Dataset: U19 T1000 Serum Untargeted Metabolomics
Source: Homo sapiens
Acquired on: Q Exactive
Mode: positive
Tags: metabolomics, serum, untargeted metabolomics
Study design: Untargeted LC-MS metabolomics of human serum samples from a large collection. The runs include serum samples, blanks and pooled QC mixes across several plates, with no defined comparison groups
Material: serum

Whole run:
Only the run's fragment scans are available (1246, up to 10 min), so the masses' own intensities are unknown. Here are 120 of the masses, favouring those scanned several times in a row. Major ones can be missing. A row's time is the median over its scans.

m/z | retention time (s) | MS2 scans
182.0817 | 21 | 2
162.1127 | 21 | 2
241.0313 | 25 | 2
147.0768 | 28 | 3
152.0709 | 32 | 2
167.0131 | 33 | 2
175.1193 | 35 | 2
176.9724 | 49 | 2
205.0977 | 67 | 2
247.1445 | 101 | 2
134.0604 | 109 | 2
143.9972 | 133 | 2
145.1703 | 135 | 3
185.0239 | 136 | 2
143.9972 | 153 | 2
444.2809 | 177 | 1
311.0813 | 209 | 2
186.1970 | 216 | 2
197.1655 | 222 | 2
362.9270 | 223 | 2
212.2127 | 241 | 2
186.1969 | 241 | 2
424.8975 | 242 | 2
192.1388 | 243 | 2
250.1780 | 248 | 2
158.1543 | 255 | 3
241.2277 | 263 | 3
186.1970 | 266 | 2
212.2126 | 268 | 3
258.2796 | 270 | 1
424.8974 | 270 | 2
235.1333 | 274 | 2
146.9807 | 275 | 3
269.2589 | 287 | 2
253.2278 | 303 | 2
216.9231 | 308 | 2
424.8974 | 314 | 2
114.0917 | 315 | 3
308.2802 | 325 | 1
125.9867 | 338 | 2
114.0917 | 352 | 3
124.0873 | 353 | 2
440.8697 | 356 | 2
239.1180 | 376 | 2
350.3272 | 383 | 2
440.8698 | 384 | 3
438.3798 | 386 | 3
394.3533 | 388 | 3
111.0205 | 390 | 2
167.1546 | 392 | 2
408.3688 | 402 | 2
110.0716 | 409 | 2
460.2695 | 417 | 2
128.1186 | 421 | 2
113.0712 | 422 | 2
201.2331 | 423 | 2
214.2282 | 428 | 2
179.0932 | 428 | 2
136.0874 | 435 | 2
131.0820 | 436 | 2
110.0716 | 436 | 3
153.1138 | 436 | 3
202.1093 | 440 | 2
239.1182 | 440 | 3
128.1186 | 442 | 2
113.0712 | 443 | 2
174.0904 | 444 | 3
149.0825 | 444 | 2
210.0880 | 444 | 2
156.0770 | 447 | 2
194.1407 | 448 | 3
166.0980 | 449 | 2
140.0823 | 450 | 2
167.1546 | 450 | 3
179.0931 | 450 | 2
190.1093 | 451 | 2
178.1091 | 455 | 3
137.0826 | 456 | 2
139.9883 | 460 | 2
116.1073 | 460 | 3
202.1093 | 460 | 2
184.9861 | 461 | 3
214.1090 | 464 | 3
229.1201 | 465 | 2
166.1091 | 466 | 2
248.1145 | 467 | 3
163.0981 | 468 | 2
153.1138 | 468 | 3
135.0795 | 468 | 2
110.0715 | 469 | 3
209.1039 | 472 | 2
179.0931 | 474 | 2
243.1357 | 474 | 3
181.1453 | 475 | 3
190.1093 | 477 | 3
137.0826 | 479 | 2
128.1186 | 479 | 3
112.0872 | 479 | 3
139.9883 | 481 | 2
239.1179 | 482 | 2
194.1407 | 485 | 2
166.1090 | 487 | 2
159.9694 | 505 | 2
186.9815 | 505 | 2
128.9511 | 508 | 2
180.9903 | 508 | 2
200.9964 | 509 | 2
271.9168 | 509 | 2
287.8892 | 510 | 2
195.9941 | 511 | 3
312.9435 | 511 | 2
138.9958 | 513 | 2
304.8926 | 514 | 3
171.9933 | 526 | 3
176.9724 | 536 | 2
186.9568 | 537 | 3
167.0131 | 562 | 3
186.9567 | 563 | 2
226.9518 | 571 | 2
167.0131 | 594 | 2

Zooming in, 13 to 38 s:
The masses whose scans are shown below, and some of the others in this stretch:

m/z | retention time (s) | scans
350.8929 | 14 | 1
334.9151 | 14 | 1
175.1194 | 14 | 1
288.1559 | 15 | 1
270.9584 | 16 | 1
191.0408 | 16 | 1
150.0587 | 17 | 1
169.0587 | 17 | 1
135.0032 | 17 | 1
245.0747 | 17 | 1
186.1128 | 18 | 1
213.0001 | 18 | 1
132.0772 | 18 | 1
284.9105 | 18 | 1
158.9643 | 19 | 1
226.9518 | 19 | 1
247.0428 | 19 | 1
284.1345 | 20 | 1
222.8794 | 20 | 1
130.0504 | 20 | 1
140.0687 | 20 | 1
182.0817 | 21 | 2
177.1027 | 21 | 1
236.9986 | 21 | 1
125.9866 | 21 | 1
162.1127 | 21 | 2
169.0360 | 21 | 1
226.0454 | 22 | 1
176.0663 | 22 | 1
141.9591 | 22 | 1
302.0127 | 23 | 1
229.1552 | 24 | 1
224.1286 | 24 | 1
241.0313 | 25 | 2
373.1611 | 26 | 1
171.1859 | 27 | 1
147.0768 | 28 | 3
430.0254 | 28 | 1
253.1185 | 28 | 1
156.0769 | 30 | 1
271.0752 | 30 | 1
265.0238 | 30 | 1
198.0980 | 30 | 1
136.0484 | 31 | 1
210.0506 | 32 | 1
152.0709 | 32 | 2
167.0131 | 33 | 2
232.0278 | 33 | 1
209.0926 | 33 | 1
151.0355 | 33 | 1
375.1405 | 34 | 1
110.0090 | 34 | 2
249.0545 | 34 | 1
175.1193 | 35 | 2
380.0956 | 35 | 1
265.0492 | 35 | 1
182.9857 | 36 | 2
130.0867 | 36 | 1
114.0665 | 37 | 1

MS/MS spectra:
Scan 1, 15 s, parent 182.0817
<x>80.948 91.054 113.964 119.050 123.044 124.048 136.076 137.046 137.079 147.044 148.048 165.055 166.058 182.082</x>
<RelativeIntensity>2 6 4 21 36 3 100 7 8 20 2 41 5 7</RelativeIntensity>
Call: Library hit: Tyrosine; C9H11NO3; [M+H]+; NC(Cc1ccc(O)cc1)C(=O)O. Compound class: Carboxylic acids and derivatives.
Peak assignments:
182.082: C9H12NO3+ precursor
165.055: C9H9O3+ loss of NH3
147.044: C9H7O2+ loss of H2O + NH3
136.076: C8H10NO+ loss of CH2O2
123.044: C7H7O2+ loss of C2H5NO
119.050: C8H7O+ loss of CH5NO2
91.054: C7H7+ loss of C2H5NO3

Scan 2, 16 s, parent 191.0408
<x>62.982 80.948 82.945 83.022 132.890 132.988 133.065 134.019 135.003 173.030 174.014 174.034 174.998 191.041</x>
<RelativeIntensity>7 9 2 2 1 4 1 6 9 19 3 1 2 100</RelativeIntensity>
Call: Mass differences fit NH3 to 174.014, H2O to 173.030.

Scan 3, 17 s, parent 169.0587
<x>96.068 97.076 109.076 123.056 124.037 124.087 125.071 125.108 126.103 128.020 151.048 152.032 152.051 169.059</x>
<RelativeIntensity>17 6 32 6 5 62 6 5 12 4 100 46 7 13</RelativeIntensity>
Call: Glutamine, NC(=O)CCC(N)C(=O)O; C5H10N2O3, [M+Na]+. No standard was run. (p = 0.94). Likely class: Carboxylic acids and derivatives.
Peak assignments:
169.059: C5H10N2NaO3+ precursor
152.032: C5H7NNaO3+ loss of NH3
151.048: C5H8N2NaO2+ loss of H2O
124.037: C4H7NNaO2+ loss of CH3NO
Possible structures for C5H10N2O3 [M+Na]+ (probability):
Glutamine, NC(=O)CCC(N)C(=O)O 0.94
none of these 0.06

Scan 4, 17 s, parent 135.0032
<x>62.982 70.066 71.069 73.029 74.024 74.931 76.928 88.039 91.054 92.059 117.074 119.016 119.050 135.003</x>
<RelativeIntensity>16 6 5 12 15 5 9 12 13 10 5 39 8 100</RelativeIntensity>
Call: Unknown.

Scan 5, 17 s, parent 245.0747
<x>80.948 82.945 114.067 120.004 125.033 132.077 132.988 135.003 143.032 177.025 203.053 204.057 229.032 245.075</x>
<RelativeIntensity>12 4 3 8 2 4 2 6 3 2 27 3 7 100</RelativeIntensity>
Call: Ion formula probably C7H14N2NaO6+.

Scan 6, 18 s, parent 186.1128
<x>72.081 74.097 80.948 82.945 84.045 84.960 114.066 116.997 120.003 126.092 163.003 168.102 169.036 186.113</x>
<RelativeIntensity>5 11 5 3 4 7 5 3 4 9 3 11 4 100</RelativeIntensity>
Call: Ion formula probably C9H16NO3+.

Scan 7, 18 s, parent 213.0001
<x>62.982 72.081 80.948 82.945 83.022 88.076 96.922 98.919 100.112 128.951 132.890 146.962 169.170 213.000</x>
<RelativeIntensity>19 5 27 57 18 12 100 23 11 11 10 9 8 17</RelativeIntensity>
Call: Reads as inorganic or metal-containing ion. (p = 0.80)

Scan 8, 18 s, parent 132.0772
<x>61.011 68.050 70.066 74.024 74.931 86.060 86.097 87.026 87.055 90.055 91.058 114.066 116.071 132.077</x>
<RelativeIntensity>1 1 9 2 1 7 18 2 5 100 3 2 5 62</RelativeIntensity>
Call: Likely Creatine, CN(CC(=O)O)C(=N)N (C4H9N3O2, [M+H]+). (p = 0.89). Likely class: Carboxylic acids and derivatives.
Peak assignments:
132.077: C4H10N3O2+ precursor
90.055: C3H8NO2+ loss of CH2N2
87.055: C3H7N2O+ loss of CH3NO
Possible structures for C4H9N3O2 [M+H]+ (probability):
Creatine, CN(CC(=O)O)C(=N)N 0.89
none of these 0.11

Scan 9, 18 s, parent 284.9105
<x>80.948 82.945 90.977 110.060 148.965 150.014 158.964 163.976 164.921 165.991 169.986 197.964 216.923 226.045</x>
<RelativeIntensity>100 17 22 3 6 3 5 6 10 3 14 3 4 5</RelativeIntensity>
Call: Reads as inorganic or metal-containing ion. (p = 0.80)

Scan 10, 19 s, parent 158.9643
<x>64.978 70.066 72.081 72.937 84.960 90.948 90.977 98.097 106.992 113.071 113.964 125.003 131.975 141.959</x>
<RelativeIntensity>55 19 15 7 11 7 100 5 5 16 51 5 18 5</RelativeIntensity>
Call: Reads as salt cluster ion. This scan alone may not settle the call. (p = 0.78)

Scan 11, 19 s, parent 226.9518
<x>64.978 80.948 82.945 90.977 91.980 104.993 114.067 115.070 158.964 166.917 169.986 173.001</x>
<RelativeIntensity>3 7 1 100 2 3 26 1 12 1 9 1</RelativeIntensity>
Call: Reads as salt cluster ion. (p = 0.80)

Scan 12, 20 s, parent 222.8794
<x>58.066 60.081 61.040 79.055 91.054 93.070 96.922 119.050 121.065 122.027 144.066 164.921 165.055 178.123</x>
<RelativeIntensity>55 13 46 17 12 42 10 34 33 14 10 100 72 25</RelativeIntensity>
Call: No annotation.

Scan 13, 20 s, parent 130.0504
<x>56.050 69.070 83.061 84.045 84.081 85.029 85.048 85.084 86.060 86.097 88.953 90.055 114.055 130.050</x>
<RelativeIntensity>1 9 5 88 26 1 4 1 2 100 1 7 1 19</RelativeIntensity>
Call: Composition C5H8NO3+; not identified further. Much of the strong signal is not assigned to this ion.

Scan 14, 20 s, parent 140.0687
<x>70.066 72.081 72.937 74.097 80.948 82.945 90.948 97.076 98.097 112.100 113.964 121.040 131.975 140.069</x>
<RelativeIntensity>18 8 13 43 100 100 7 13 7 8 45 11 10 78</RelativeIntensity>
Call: Low-mass fragments fit 72.081 C4H10N+, 70.066 C4H8N+.

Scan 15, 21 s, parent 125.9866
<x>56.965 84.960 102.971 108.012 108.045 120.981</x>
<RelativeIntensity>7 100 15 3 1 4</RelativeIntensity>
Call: Probably not a sample metabolite as such: calcium adduct ion, CaC3H4NO2+. (p = 0.65)

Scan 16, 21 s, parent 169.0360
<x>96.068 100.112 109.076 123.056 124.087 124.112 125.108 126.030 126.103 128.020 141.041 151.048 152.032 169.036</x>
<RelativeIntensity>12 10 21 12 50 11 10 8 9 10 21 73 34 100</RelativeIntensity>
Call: Composition C5H5N4O3+; not identified further. Much of the strong signal is not assigned to this ion.

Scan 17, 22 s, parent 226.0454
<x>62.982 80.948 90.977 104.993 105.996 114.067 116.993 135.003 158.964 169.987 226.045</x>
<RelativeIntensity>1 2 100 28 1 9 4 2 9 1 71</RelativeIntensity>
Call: Elutes with scan 1, and together they fit one molecule, C9H11NO3, as [M+H]+ there and [M+2Na-H]+ here. Going by this scan only: Reads as inorganic or metal-containing ion. (p = 0.80)

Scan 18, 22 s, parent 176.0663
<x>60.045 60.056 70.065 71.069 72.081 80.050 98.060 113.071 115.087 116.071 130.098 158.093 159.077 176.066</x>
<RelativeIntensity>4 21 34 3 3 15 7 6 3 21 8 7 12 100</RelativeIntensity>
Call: Ion formula probably C5H10N3O4+. May be an in-source fragment.

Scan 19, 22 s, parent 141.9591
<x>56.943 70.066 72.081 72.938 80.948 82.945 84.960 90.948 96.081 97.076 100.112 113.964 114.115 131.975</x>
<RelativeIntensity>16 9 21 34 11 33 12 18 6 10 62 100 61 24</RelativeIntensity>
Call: Reads as inorganic or metal-containing ion. (p = 0.80)

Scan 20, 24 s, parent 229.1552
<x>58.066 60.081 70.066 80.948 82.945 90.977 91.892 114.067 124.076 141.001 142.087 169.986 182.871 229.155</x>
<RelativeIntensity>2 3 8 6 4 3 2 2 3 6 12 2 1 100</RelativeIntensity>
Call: Composition C11H21N2O3+; not identified further.

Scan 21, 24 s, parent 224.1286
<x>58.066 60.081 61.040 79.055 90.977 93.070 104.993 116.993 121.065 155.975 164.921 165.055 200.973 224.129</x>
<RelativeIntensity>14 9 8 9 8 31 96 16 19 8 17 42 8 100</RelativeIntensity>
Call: Ion formula probably C12H18NO3+.

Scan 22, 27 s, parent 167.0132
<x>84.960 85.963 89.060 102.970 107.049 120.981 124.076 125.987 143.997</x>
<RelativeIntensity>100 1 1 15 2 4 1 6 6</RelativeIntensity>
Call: Reads as inorganic or metal-containing ion. (p = 0.80)

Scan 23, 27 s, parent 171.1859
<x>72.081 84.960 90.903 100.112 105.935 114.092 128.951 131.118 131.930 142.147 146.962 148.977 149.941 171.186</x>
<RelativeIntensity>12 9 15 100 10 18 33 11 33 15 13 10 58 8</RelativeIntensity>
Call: Ion C10H23N2+, likely [M+H]+ of C10H22N2; structure open. Much of the strong signal is not assigned to this ion.

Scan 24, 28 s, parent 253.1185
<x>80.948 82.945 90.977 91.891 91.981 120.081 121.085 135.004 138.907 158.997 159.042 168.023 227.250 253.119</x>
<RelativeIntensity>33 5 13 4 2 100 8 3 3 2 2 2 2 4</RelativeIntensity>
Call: Likely H-Phe-Ser-OH, NC(Cc1ccccc1)C(=O)NC(CO)C(=O)O or a close isomer (C12H16N2O4, [M+H]+). (p = 0.73). Likely class: Carboxylic acids and derivatives.
Peak assignments:
253.119: C12H17N2O4+ precursor
120.081: C8H10N+

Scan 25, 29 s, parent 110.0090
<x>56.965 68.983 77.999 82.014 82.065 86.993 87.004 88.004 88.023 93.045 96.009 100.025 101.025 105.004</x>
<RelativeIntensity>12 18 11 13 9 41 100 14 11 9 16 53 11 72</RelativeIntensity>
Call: Probably not a sample metabolite as such: magnesium adduct ion, MgC3H4NO2+. (p = 0.94)

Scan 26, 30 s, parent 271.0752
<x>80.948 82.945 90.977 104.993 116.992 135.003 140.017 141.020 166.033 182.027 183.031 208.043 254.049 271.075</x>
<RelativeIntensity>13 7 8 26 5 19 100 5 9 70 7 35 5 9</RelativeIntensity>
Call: Likely 3-(Cystein-S-yl)paracetamol, CC(=O)Nc1ccc(O)c(SCC(N)C(=O)O)c1 (C11H14N2O4S, [M+H]+). (p = 0.74). Likely class: Carboxylic acids and derivatives.
Peak assignments:
271.075: C11H15N2O4S+ precursor
254.049: C11H12NO4S+ loss of NH3
208.043: C10H10NO2S+ loss of CH5NO2
182.027: C8H8NO2S+ (*Sc1cc(NC(C)=O)ccc1O)
166.033: C8H8NOS+
140.017: C6H6NOS+
116.992: C2HN2O4+
Possible structures for C11H14N2O4S [M+H]+ (probability):
3-(Cystein-S-yl)paracetamol, CC(=O)Nc1ccc(O)c(SCC(N)C(=O)O)c1 0.74
none of these 0.26

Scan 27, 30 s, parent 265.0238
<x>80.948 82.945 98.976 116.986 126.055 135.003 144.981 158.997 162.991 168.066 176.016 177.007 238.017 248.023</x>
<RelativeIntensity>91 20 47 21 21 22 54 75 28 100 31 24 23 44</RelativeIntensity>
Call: Probably not a sample metabolite as such: calcium adduct ion, CaC7H13O8+. This scan alone may not settle the call. (p = 0.90)

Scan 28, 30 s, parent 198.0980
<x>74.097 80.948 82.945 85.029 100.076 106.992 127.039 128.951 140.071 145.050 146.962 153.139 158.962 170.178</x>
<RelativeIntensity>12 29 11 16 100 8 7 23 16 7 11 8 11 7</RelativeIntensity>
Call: Ion formula probably C6H16NO6+. (p = 0.76).
Peak assignments:
145.050: C6H9O4+ loss of 2 H2O + NH3
127.039: C6H7O3+
85.029: C4H5O2+

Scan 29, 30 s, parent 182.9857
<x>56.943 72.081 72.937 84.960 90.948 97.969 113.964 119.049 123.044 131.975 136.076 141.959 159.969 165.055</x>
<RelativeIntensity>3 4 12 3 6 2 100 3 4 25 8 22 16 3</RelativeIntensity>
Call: Reads as inorganic or metal-containing ion. (p = 0.80)

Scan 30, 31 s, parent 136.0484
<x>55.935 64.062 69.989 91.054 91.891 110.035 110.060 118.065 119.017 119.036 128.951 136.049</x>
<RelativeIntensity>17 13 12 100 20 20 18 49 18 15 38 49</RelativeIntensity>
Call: Composition C4H7N3NaO+; not identified further. This ion alone may not settle the call.

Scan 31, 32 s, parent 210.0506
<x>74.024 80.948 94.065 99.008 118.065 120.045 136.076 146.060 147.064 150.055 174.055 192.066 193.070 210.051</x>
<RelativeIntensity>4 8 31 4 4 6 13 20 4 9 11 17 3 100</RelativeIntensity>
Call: Low-mass fragments fit 99.008 C4H3O3+, 74.024 C2H4NO2+.

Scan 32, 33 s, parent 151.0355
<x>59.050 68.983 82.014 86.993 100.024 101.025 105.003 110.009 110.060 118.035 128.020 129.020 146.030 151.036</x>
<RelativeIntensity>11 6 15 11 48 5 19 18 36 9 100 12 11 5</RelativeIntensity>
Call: Probably not a sample metabolite as such: magnesium adduct ion, MgC5H7N2O2+. This scan alone may not settle the call. (p = 0.77)

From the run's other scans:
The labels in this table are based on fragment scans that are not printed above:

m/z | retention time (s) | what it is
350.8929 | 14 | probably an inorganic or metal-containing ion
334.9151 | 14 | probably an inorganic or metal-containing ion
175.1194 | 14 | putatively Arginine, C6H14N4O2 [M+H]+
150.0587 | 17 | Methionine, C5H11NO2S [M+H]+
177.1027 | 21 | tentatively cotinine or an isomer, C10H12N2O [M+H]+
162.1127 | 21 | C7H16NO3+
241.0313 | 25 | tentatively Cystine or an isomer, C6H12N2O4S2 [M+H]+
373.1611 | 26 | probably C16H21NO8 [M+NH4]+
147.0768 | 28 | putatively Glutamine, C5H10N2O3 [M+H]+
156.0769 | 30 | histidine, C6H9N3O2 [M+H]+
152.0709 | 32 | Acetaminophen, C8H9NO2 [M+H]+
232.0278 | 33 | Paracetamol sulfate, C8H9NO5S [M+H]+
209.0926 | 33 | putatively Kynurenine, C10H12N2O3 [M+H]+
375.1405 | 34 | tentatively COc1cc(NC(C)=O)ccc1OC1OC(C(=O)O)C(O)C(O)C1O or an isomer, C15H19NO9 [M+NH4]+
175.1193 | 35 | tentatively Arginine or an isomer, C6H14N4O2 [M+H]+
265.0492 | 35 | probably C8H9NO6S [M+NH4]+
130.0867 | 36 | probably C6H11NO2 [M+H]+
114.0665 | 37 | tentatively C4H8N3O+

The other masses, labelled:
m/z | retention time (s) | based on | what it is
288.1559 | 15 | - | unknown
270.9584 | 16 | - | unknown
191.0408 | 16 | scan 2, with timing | probably [M+2Na-H]+ of the molecule that gives 169.0587 (Glutamine)
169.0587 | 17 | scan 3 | Glutamine, C5H10N2O3 [M+Na]+
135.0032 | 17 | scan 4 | unknown
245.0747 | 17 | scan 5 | tentatively C7H14N2NaO6+
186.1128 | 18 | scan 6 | tentatively C9H16NO3+
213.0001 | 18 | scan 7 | probably an inorganic or metal-containing ion
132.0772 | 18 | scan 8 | likely Creatine, C4H9N3O2 [M+H]+
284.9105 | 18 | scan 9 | probably an inorganic or metal-containing ion
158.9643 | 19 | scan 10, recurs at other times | probably a salt cluster ion (perhaps background, or a peak's tail)
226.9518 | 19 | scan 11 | probably a salt cluster ion
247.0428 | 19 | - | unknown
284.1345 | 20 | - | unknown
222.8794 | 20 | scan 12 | unknown
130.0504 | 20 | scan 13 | probably C5H8NO3+ (the spectrum may be mixed)
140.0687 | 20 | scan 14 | unknown
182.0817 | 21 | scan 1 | putatively Tyrosine, C9H11NO3 [M+H]+
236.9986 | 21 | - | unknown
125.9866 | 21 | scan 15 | probably a calcium adduct ion
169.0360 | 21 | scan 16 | probably C5H5N4O3+ (the spectrum may be mixed)
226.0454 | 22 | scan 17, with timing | probably [M+2Na-H]+ of the molecule that gives 182.0817 (putatively Tyrosine)
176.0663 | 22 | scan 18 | tentatively C5H10N3O4+
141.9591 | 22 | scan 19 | probably an inorganic or metal-containing ion
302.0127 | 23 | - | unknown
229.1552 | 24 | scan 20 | probably C11H21N2O3+
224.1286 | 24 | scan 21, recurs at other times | tentatively C12H18NO3+ (perhaps background, or a peak's tail)
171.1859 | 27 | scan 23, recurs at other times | probably C10H22N2 [M+H]+ (the spectrum may be mixed) (perhaps background, or a peak's tail)
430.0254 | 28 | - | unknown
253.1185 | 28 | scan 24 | likely H-Phe-Ser-OH or an isomer, C12H16N2O4 [M+H]+
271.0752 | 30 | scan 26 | likely 3-(Cystein-S-yl)paracetamol, C11H14N2O4S [M+H]+
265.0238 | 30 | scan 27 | probably a calcium adduct ion
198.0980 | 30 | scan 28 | tentatively C6H16NO6+
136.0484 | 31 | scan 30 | probably C4H7N3NaO+
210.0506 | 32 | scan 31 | unknown
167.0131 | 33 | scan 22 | probably an inorganic or metal-containing ion
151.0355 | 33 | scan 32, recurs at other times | probably a magnesium adduct ion (perhaps background, or a peak's tail)
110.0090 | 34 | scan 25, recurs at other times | probably a magnesium adduct ion (perhaps background, or a peak's tail)
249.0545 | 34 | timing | probably [M+NH4]+ of the molecule that gives 232.0278 (Paracetamol sulfate)
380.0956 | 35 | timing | probably [M+Na]+ of the molecule that gives 375.1405 (tentatively COc1cc(NC(C)=O)ccc1OC1OC(C(=O)O)C(O)C(O)C1O or an isomer)
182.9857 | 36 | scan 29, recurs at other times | probably an inorganic or metal-containing ion (perhaps background, or a peak's tail)

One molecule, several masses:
- At 17 s, 2 masses probably come from one molecule, Glutamine (C5H10N2O3): 169.0587 [M+Na]+ and 191.0408 [M+2Na-H]+.
- At 21 s, 2 masses probably come from one molecule, putatively Tyrosine (C9H11NO3): 182.0817 [M+H]+ and 226.0454 [M+2Na-H]+.
- At 33 s, 2 masses probably come from one molecule, Paracetamol sulfate (C8H9NO5S): 232.0278 [M+H]+ and 249.0545 [M+NH4]+.
- At 34 s, 2 masses probably come from one molecule, tentatively COc1cc(NC(C)=O)ccc1OC1OC(C(=O)O)C(O)C(O)C1O or an isomer (C15H19NO9): 375.1405 [M+NH4]+ and 380.0956 [M+Na]+.